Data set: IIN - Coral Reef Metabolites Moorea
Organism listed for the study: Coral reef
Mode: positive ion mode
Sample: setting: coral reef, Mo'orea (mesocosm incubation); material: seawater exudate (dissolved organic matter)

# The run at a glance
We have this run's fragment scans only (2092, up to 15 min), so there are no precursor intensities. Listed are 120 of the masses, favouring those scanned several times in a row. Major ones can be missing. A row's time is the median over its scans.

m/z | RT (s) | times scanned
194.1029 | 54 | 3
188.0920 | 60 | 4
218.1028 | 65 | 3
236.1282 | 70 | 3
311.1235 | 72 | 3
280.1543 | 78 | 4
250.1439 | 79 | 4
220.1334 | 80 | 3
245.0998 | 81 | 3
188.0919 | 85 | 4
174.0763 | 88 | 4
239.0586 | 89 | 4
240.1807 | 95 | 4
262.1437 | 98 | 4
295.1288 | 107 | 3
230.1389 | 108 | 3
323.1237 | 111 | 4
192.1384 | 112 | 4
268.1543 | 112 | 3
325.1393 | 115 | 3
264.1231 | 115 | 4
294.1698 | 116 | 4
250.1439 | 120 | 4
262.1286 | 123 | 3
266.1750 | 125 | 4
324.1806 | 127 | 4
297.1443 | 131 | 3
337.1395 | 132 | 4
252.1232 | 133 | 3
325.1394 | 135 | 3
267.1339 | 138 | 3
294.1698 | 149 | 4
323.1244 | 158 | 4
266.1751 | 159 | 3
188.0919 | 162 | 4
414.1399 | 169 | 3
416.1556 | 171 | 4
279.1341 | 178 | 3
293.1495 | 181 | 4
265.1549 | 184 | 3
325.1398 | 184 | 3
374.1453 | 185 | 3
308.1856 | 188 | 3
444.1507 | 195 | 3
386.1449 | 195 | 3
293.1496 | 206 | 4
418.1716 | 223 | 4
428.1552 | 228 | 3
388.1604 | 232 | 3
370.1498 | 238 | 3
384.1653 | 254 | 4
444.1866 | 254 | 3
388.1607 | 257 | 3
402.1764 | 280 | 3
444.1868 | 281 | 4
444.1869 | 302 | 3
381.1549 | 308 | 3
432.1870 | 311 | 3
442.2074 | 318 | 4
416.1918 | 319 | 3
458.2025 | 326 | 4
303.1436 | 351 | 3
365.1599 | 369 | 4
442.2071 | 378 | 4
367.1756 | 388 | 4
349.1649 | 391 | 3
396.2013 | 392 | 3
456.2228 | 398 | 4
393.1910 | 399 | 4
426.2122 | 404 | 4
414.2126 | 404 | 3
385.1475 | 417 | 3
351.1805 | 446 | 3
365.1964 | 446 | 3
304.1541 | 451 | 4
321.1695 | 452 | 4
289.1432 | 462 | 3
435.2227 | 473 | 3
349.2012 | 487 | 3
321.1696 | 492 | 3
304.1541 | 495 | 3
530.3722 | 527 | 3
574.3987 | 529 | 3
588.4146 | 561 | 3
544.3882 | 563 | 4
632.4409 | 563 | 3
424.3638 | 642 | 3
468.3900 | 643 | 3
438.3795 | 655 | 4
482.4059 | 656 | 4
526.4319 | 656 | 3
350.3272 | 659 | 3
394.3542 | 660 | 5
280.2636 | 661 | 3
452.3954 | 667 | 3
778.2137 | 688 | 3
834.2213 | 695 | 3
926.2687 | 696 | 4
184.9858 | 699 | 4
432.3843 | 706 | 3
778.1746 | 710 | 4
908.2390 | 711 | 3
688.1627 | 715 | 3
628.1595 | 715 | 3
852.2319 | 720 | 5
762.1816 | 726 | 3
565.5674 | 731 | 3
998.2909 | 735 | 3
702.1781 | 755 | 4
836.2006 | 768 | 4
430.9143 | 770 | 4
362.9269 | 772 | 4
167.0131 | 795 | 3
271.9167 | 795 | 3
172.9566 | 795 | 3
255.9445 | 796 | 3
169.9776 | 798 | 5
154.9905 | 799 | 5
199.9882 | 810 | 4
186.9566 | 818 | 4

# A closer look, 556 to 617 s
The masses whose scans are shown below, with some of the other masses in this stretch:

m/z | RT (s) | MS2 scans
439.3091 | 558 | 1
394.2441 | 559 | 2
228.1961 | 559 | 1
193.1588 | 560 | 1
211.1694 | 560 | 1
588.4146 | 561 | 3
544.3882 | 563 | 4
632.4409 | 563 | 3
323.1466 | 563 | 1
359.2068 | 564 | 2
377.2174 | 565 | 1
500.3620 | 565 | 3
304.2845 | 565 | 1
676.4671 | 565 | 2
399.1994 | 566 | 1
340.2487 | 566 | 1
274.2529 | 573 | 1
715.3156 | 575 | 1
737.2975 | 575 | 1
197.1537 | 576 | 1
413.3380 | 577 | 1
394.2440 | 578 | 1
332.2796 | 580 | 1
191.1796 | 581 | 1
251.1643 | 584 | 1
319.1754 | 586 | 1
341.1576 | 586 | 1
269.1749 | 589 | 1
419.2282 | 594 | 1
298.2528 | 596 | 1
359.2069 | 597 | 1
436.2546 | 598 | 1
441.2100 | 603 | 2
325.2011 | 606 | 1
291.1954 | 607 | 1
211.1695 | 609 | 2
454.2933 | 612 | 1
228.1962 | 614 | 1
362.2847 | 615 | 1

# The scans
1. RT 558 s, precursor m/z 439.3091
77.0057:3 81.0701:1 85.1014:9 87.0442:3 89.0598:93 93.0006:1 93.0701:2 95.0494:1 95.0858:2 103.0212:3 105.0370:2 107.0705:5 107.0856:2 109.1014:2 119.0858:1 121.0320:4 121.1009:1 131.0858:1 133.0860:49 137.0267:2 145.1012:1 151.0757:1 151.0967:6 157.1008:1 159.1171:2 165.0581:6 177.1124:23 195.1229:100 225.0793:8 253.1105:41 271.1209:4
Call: Low-mass fragments fit 151.0967 C6H15O4+, 133.0860 C6H13O3+, 107.0705 C4H11O3+, 89.0598 C4H9O2+, 85.1014 C6H13+. Commonly read as 133.0860 (polyethylene glycol unit), 89.0598 (polyethylene glycol unit), though other structures fit. Candidate ion formulas, none certain: C22H47O6S+, score 0.46. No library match.

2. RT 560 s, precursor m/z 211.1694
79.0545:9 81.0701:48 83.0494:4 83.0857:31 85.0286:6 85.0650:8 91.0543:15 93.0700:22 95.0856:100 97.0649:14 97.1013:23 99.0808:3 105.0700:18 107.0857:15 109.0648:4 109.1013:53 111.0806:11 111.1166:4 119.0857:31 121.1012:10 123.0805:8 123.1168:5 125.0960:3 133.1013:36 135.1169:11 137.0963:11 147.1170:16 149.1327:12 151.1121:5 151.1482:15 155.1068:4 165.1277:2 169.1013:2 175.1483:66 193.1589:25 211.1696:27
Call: Likely the lipid FA 13:1;O (C13H24O3, [M+H-H2O]+).
Peaks: 79.0545 C6H7+; 81.0701 C6H9+; 83.0494 C5H7O+; 83.0857 C6H11+; 85.0286 C4H5O2+; 85.0650 C5H9O+; 91.0543 C7H7+; 93.0700 C7H9+; 95.0856 C7H11+; 97.0649 C6H9O+; 97.1013 C7H13+; 105.0700 C8H9+; 107.0857 C8H11+; 109.0648 C7H9O+; 109.1013 C8H13+; 111.0806 C7H11O+; 121.1012 C9H13+ (C4H10O2 lost); 123.0805 C8H11O+ (C5H12O lost); 123.1168 C9H15+ (C4H8O2 lost); 133.1013 C10H13+; 135.1169 C10H15+ (C3H8O2 lost); 137.0963 C9H13O+ (C4H10O lost); 147.1170 C11H15+; 149.1327 C11H17+ (C2H6O2 lost); 151.1121 C10H15O+ (C3H8O lost); 151.1482 C11H19+ (C2H4O2 lost); 155.1068 C9H15O2+ (C4H8 lost); 175.1483 C13H19+ (2 H2O lost); 193.1589 C13H21O+ (H2O lost); 211.1696 C13H23O2+ precursor

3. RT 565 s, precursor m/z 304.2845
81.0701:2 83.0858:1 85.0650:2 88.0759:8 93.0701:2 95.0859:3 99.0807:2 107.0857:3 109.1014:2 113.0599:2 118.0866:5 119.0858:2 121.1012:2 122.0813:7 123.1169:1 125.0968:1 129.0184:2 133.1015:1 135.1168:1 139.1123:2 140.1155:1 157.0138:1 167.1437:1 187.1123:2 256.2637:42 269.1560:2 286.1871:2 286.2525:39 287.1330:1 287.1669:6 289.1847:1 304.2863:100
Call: Tentatively N,N-bis(2-hydroxyethyl)tridecan-1-amine oxide, CCCCCCCCCCCCC[N+]([O-])(CCO)CCO or a related isomer (C17H37NO3, [M+H]+).
Peaks: 81.0701 C6H9+; 88.0759 C4H10NO+; 93.0701 C7H9+; 95.0859 C7H11+; 99.0807 C6H11O+; 107.0857 C8H11+; 109.1014 C8H13+; 113.0599 C6H9O2+; 118.0866 C5H12NO2+; 119.0858 C9H11+; 121.1012 C9H13+; 122.0813 C4H12NO3+; 256.2637 C16H34NO+ (CH4O2 lost); 304.2863 C17H38NO3+ precursor
Possible structures for C17H37NO3 [M+H]+ (probability): N,N-bis(2-hydroxyethyl)tridecan-1-amine oxide, CCCCCCCCCCCCC[N+]([O-])(CCO)CCO: 0.27; other: 0.73

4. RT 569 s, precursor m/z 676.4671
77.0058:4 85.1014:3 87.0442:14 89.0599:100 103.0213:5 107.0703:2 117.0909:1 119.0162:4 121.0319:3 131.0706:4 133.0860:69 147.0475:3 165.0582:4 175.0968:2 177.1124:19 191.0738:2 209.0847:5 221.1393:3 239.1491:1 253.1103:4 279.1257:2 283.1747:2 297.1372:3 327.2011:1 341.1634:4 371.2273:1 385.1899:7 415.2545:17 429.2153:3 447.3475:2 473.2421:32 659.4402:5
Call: Low-mass fragments fit 133.0860 C6H13O3+, 89.0599 C4H9O2+, 87.0442 C4H7O2+. Commonly read as 133.0860 (polyethylene glycol unit), 89.0599 (polyethylene glycol unit), though other structures fit. No confident formula. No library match.

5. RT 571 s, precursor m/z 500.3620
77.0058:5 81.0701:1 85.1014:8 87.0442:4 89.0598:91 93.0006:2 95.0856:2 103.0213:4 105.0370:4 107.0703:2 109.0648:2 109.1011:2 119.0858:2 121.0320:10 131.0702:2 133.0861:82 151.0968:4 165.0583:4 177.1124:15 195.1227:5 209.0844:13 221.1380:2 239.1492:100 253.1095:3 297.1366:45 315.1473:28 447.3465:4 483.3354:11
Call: Losses from the precursor: NH3 to 483.3354. Low-mass fragments fit 133.0861 C6H13O3+, 89.0598 C4H9O2+, 85.1014 C6H13+. Commonly read as 133.0861 (polyethylene glycol unit), 89.0598 (polyethylene glycol unit), though other structures fit. No confident formula. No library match.

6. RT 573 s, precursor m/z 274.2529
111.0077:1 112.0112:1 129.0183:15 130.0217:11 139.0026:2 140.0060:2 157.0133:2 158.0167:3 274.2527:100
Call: Best ion formula, uncertain: C19H32N+.

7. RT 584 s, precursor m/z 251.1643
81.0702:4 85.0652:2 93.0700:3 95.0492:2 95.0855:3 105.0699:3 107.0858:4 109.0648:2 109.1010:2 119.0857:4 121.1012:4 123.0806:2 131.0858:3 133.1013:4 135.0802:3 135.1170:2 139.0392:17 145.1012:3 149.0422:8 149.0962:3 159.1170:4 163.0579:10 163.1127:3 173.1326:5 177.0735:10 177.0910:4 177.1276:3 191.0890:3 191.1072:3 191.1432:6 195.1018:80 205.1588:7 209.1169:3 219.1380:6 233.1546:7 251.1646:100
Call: The ion is C15H23O3+. This scan alone may not settle the call.
Peaks: 81.0702 C6H9+; 93.0700 C7H9+; 95.0855 C7H11+; 107.0858 C8H11+; 119.0857 C9H11+; 121.1012 C9H13+; 133.1013 C10H13+; 139.0392 C7H7O3+; 159.1170 C12H15+ (C3H8O3 lost); 173.1326 C13H17+ (C2H6O3 lost); 177.0910 C11H13O2+ (C4H10O lost); 191.1432 C13H19O+ (C2H4O2 lost); 195.1018 C11H15O3+ (C4H8 lost); 205.1588 C14H21O+ (CH2O2 lost); 219.1380 C14H19O2+ (CH4O lost); 233.1546 C15H21O2+ (H2O lost); 251.1646 C15H23O3+ precursor

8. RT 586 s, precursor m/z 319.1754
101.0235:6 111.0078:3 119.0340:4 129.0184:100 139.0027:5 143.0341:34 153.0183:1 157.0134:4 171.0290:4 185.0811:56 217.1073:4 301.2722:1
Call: C15H27O7+; most likely C15H26O7 as [M+H]+. No structure assigned. Likely class: Carboxylic acids and derivatives.
Peaks: 101.0235 C4H5O3+; 119.0340 C4H7O4+; 129.0184 C5H5O4+; 143.0341 C6H7O4+; 185.0811 C9H13O4+
Possible structures for C15H26O7 [M+H]+ (probability): CCCCOC(=O)CC(O)(CC(=O)OCCCC)C(=O)OC (in silico): 0.12; CCCCOC(=O)CC(O)(CC(=O)OC)C(=O)OCCCC (in silico): 0.07; CCCCOC(CC(=O)OC)(CC(=O)OCCC)C(=O)OC: 0.03; other: 0.78

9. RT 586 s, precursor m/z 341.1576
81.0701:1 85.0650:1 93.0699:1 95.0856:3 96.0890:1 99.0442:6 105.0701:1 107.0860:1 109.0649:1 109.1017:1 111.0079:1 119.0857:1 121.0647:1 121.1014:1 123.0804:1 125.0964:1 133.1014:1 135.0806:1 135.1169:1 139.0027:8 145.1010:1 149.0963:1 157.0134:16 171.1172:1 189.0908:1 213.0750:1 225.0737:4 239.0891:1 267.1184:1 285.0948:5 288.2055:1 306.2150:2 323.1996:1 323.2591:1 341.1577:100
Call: Comes out with scan 8, and the two masses fit one molecule, C15H26O7, as [M+H]+ there and [M+Na]+ here. The ion is then C15H26NaO7+.
Peaks: 81.0701 C6H9+; 85.0650 C5H9O+; 93.0699 C7H9+; 95.0856 C7H11+; 99.0442 C5H7O2+; 105.0701 C8H9+; 107.0860 C8H11+; 109.1017 C8H13+; 119.0857 C9H11+; 121.1014 C9H13+; 133.1014 C10H13+; 135.1169 C10H15+; 149.0963 C10H13O+; 157.0134 C6H5O5+; 213.0750 C10H13O5+; 225.0737 C9H14NaO5+; 239.0891 C10H16NaO5+; 285.0948 C11H18NaO7+ (C4H8 lost); 341.1577 C15H26NaO7+ precursor

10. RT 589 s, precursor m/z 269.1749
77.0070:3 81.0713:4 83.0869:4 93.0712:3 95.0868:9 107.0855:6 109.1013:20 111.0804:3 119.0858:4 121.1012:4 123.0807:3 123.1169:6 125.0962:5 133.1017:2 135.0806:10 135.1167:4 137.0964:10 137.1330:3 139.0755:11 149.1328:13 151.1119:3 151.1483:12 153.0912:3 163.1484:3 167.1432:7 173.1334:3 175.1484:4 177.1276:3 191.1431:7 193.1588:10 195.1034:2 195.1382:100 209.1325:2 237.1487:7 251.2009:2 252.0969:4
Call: C15H25O4+; most likely C15H24O4 as [M+H]+. No structure assigned.
Peaks: 107.0855 C8H11+; 109.1013 C8H13+; 121.1012 C9H13+; 123.1169 C9H15+; 125.0962 C8H13O+; 135.0806 C9H11O+; 135.1167 C10H15+; 137.0964 C9H13O+; 139.0755 C8H11O2+; 149.1328 C11H17+; 151.1483 C11H19+; 167.1432 C11H19O+; 175.1484 C13H19+ (C2H6O4 lost); 191.1431 C13H19O+ (C2H6O3 lost); 193.1588 C13H21O+ (C2H4O3 lost); 195.1382 C12H19O2+ (C3H6O2 lost); 237.1487 C14H21O3+ (CH4O lost)

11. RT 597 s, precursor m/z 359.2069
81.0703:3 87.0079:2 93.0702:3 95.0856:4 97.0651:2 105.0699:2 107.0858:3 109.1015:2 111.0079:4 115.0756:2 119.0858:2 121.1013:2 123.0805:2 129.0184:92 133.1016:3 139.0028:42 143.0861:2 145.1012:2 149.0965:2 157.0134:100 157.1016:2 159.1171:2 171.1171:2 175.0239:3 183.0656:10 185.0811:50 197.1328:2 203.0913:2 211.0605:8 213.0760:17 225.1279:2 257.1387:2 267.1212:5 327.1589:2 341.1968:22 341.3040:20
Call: The ion is C18H31O7+.
Peaks: 111.0079 C5H3O3+; 129.0184 C5H5O4+; 157.0134 C6H5O5+; 183.0656 C9H11O4+; 185.0811 C9H13O4+; 213.0760 C10H13O5+; 341.1968 C18H29O6+ (H2O lost)

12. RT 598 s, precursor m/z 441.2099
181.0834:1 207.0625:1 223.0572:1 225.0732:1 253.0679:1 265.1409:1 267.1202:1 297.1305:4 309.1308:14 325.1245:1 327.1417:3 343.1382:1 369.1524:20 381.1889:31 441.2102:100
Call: C20H34NaO9+; most likely C20H34O9 as [M+Na]+. No structure assigned.
Peaks: 297.1305 C13H22NaO6+; 309.1308 C14H22NaO6+; 327.1417 C14H24NaO7+; 369.1524 C16H26NaO8+ (C4H8O lost); 381.1889 C18H30NaO7+ (C2H4O2 lost); 441.2102 C20H34NaO9+ precursor

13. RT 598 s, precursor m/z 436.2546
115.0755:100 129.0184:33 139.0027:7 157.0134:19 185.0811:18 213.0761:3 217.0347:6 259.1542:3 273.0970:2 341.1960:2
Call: Appears at about the same time as scan 12, and together they fit one molecule, C20H34O9, as [M+Na]+ there and [M+NH4]+ here. Tentatively CCCCOC(=O)COC(=O)CC(O)(CC(=O)OCCCC)C(=O)OCCCC or a related isomer (C20H34O9, [M+NH4]+).
Peaks: 115.0755 C6H11O2+; 129.0184 C5H5O4+; 157.0134 C6H5O5+; 185.0811 C9H13O4+; 217.0347 C8H9O7+

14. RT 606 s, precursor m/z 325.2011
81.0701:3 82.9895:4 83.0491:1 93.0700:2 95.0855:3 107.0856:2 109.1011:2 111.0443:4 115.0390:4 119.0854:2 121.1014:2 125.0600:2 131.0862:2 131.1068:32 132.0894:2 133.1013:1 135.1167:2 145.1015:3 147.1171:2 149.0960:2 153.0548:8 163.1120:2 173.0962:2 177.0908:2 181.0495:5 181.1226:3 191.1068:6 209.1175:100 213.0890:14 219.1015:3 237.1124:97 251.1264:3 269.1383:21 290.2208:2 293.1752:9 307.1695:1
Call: C18H29O5+; most likely C18H28O5 as [M+H]+. No structure assigned.
Peaks: 111.0443 C6H7O2+; 131.1068 C7H15O2+; 153.0548 C8H9O3+; 181.0495 C9H9O4+; 191.1068 C12H15O2+; 209.1175 C12H17O3+; 237.1124 C13H17O4+ (C5H12O lost); 269.1383 C14H21O5+ (C4H8 lost); 293.1752 C17H25O4+ (CH4O lost)

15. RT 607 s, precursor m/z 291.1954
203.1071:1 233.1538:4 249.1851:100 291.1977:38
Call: The ion is C18H27O3+.
Peaks: 249.1851 C16H25O2+ (C2H2O lost); 291.1977 C18H27O3+ precursor

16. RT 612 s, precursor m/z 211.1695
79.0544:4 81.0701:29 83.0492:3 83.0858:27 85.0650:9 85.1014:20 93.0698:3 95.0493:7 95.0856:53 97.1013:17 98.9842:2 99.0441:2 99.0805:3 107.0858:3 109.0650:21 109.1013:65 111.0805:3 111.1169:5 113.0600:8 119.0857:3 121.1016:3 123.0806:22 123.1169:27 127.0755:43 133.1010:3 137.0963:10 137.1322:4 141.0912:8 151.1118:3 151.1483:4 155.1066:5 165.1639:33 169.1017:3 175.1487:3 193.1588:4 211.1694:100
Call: C13H23O2+; most likely C13H22O2 as [M+H]+. No structure assigned.
Peaks: 79.0544 C6H7+; 81.0701 C6H9+; 83.0858 C6H11+; 85.0650 C5H9O+; 85.1014 C6H13+; 95.0493 C6H7O+; 95.0856 C7H11+; 97.1013 C7H13+; 99.0805 C6H11O+; 107.0858 C8H11+; 109.0650 C7H9O+; 109.1013 C8H13+; 111.0805 C7H11O+; 111.1169 C8H15+; 113.0600 C6H9O2+ (C7H14 lost); 121.1016 C9H13+ (C4H10O2 lost); 123.0806 C8H11O+ (C5H12O lost); 123.1169 C9H15+ (C4H8O2 lost); 127.0755 C7H11O2+ (C6H12 lost); 137.0963 C9H13O+ (C4H10O lost); 137.1322 C10H17+ (C3H6O2 lost); 141.0912 C8H13O2+ (C5H10 lost); 151.1118 C10H15O+ (C3H8O lost); 151.1483 C11H19+ (C2H4O2 lost); 155.1066 C9H15O2+ (C4H8 lost); 165.1639 C12H21+ (CH2O2 lost); 175.1487 C13H19+ (2 H2O lost); 193.1588 C13H21O+ (H2O lost); 211.1694 C13H23O2+ precursor
Possible structures for C13H22O2 [M+H]+ (probability): 2-heptyl-3,4-dimethyl-2H-furan-5-one, CCCCCCCC1OC(=O)C(C)=C1C: 0.17; 5-methyl-3-(5-methylheptyl)furan-2(5H)-one, CCC(C)CCCCC1=CC(C)OC1=O: 0.04; 3-nonylideneoxolan-2-one, CCCCCCCCC=C1CCOC1=O: 0.03; other: 0.76

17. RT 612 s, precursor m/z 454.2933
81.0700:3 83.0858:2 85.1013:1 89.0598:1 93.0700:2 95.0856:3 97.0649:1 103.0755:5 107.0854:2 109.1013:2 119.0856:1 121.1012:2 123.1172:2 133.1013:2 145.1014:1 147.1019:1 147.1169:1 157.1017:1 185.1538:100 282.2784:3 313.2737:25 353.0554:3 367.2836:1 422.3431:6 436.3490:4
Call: The ion is C21H45NO7P+. Likely class: Glycerophospholipids.
Peaks: 103.0755 C5H11O2+; 185.1538 C11H21O2+; 313.2737 C19H37O3+

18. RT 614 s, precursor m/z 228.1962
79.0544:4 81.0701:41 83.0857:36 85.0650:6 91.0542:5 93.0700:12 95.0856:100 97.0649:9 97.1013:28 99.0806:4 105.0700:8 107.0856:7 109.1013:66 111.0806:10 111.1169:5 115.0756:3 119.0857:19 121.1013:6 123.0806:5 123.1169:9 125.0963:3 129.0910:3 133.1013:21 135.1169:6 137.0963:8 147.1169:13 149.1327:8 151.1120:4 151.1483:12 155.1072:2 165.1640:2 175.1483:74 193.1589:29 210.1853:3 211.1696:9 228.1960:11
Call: The ion is C13H26NO2+.
Peaks: 79.0544 C6H7+; 81.0701 C6H9+; 83.0857 C6H11+; 85.0650 C5H9O+; 91.0542 C7H7+; 93.0700 C7H9+; 95.0856 C7H11+; 97.0649 C6H9O+; 97.1013 C7H13+; 105.0700 C8H9+; 107.0856 C8H11+; 109.1013 C8H13+; 111.0806 C7H11O+; 111.1169 C8H15+; 119.0857 C9H11+; 121.1013 C9H13+; 123.0806 C8H11O+; 123.1169 C9H15+; 133.1013 C10H13+; 135.1169 C10H15+; 147.1169 C11H15+; 149.1327 C11H17+; 151.1483 C11H19+ (C2H7NO2 lost); 175.1483 C13H19+ (2 H2O + NH3 lost); 193.1589 C13H21O+ (H2O + NH3 lost); 211.1696 C13H23O2+ (NH3 lost); 228.1960 C13H26NO2+ precursor

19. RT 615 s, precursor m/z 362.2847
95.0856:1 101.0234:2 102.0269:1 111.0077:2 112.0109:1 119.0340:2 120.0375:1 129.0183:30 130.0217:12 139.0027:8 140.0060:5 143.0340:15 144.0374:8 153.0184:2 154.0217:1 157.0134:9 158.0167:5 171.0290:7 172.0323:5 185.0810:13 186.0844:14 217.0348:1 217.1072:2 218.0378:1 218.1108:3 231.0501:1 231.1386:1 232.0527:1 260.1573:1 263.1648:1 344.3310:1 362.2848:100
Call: Low-mass fragments fit 157.0134 C6H5O5+, 143.0340 C6H7O4+, 129.0183 C5H5O4+, 119.0340 C4H7O4+, 111.0077 C5H3O3+, 101.0234 C4H5O3+. No confident formula. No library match.

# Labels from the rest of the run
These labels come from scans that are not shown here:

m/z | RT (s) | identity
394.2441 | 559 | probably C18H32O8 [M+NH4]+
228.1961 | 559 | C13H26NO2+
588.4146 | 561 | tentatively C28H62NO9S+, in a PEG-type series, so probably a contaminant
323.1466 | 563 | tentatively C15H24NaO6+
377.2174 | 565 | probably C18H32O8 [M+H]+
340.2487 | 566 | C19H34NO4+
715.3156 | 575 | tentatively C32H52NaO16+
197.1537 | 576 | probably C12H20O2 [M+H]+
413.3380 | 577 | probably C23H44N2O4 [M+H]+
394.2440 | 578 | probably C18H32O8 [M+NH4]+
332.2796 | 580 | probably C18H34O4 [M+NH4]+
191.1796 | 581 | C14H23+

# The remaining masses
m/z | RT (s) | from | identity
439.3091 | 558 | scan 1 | unknown
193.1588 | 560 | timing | probably [M+H-2H2O]+ of the molecule that gives 211.1694 (likely FA 13:1;O)
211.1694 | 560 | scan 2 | likely FA 13:1;O, C13H24O3 [M+H-H2O]+
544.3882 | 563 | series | probably a PEG-type polymer or detergent, one of a series 44.026 Da apart in neutral mass
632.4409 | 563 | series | probably a PEG-type polymer or detergent, one of a series 44.026 Da apart in neutral mass
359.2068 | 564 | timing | probably [M+H-H2O]+ of the molecule that gives 377.2174 (C18H32O8)
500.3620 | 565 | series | probably a PEG-type polymer or detergent, one of a series 44.026 Da apart in neutral mass
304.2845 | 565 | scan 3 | tentatively N,N-bis(2-hydroxyethyl)tridecan-1-amine oxide or an isomer, C17H37NO3 [M+H]+, usually a lab contaminant
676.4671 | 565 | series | probably a PEG-type polymer or detergent, one of a series 44.026 Da apart in neutral mass
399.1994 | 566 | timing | probably [M+Na]+ of the molecule that gives 377.2174 (C18H32O8)
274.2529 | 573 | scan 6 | tentatively C19H32N+
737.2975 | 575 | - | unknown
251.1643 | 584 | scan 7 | probably C15H23O3+
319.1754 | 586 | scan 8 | probably C15H26O7 [M+H]+
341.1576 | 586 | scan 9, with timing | probably [M+Na]+ of the molecule that gives 319.1754 (C15H26O7)
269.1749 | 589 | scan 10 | probably C15H24O4 [M+H]+
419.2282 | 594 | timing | probably [M+H]+ of the molecule that gives 436.2546 (C20H34O9), usually a lab contaminant
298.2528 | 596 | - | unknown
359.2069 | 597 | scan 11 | C18H31O7+
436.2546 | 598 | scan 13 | tentatively CCCCOC(=O)COC(=O)CC(O)(CC(=O)OCCCC)C(=O)OCCCC or an isomer, C20H34O9 [M+NH4]+, usually a lab contaminant
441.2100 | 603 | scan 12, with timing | probably [M+Na]+ of the molecule that gives 436.2546 (C20H34O9), usually a lab contaminant
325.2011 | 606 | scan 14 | probably C18H28O5 [M+H]+
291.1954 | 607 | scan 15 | C18H27O3+
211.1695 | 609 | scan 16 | probably C13H22O2 [M+H]+
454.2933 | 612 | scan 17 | C21H45NO7P+
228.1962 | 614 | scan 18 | C13H26NO2+
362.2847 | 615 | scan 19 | unknown

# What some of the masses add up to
- At 560 s, 2 masses probably come from one molecule, likely FA 13:1;O (C13H24O3): 211.1694 [M+H-H2O]+ and 193.1588 [M+H-2H2O]+.
- At 565 s, 3 masses probably come from one molecule, C18H32O8: 377.2174 [M+H]+, 399.1994 [M+Na]+ and 359.2068 [M+H-H2O]+.
- At 586 s, 2 masses probably come from one molecule, C15H26O7: 319.1754 [M+H]+ and 341.1576 [M+Na]+.
- At 598 s, 3 masses probably come from one molecule, tentatively CCCCOC(=O)COC(=O)CC(O)(CC(=O)OCCCC)C(=O)OCCCC or an isomer (C20H34O9), usually a lab contaminant: 436.2546 [M+NH4]+, 419.2282 [M+H]+ and 441.2100 [M+Na]+.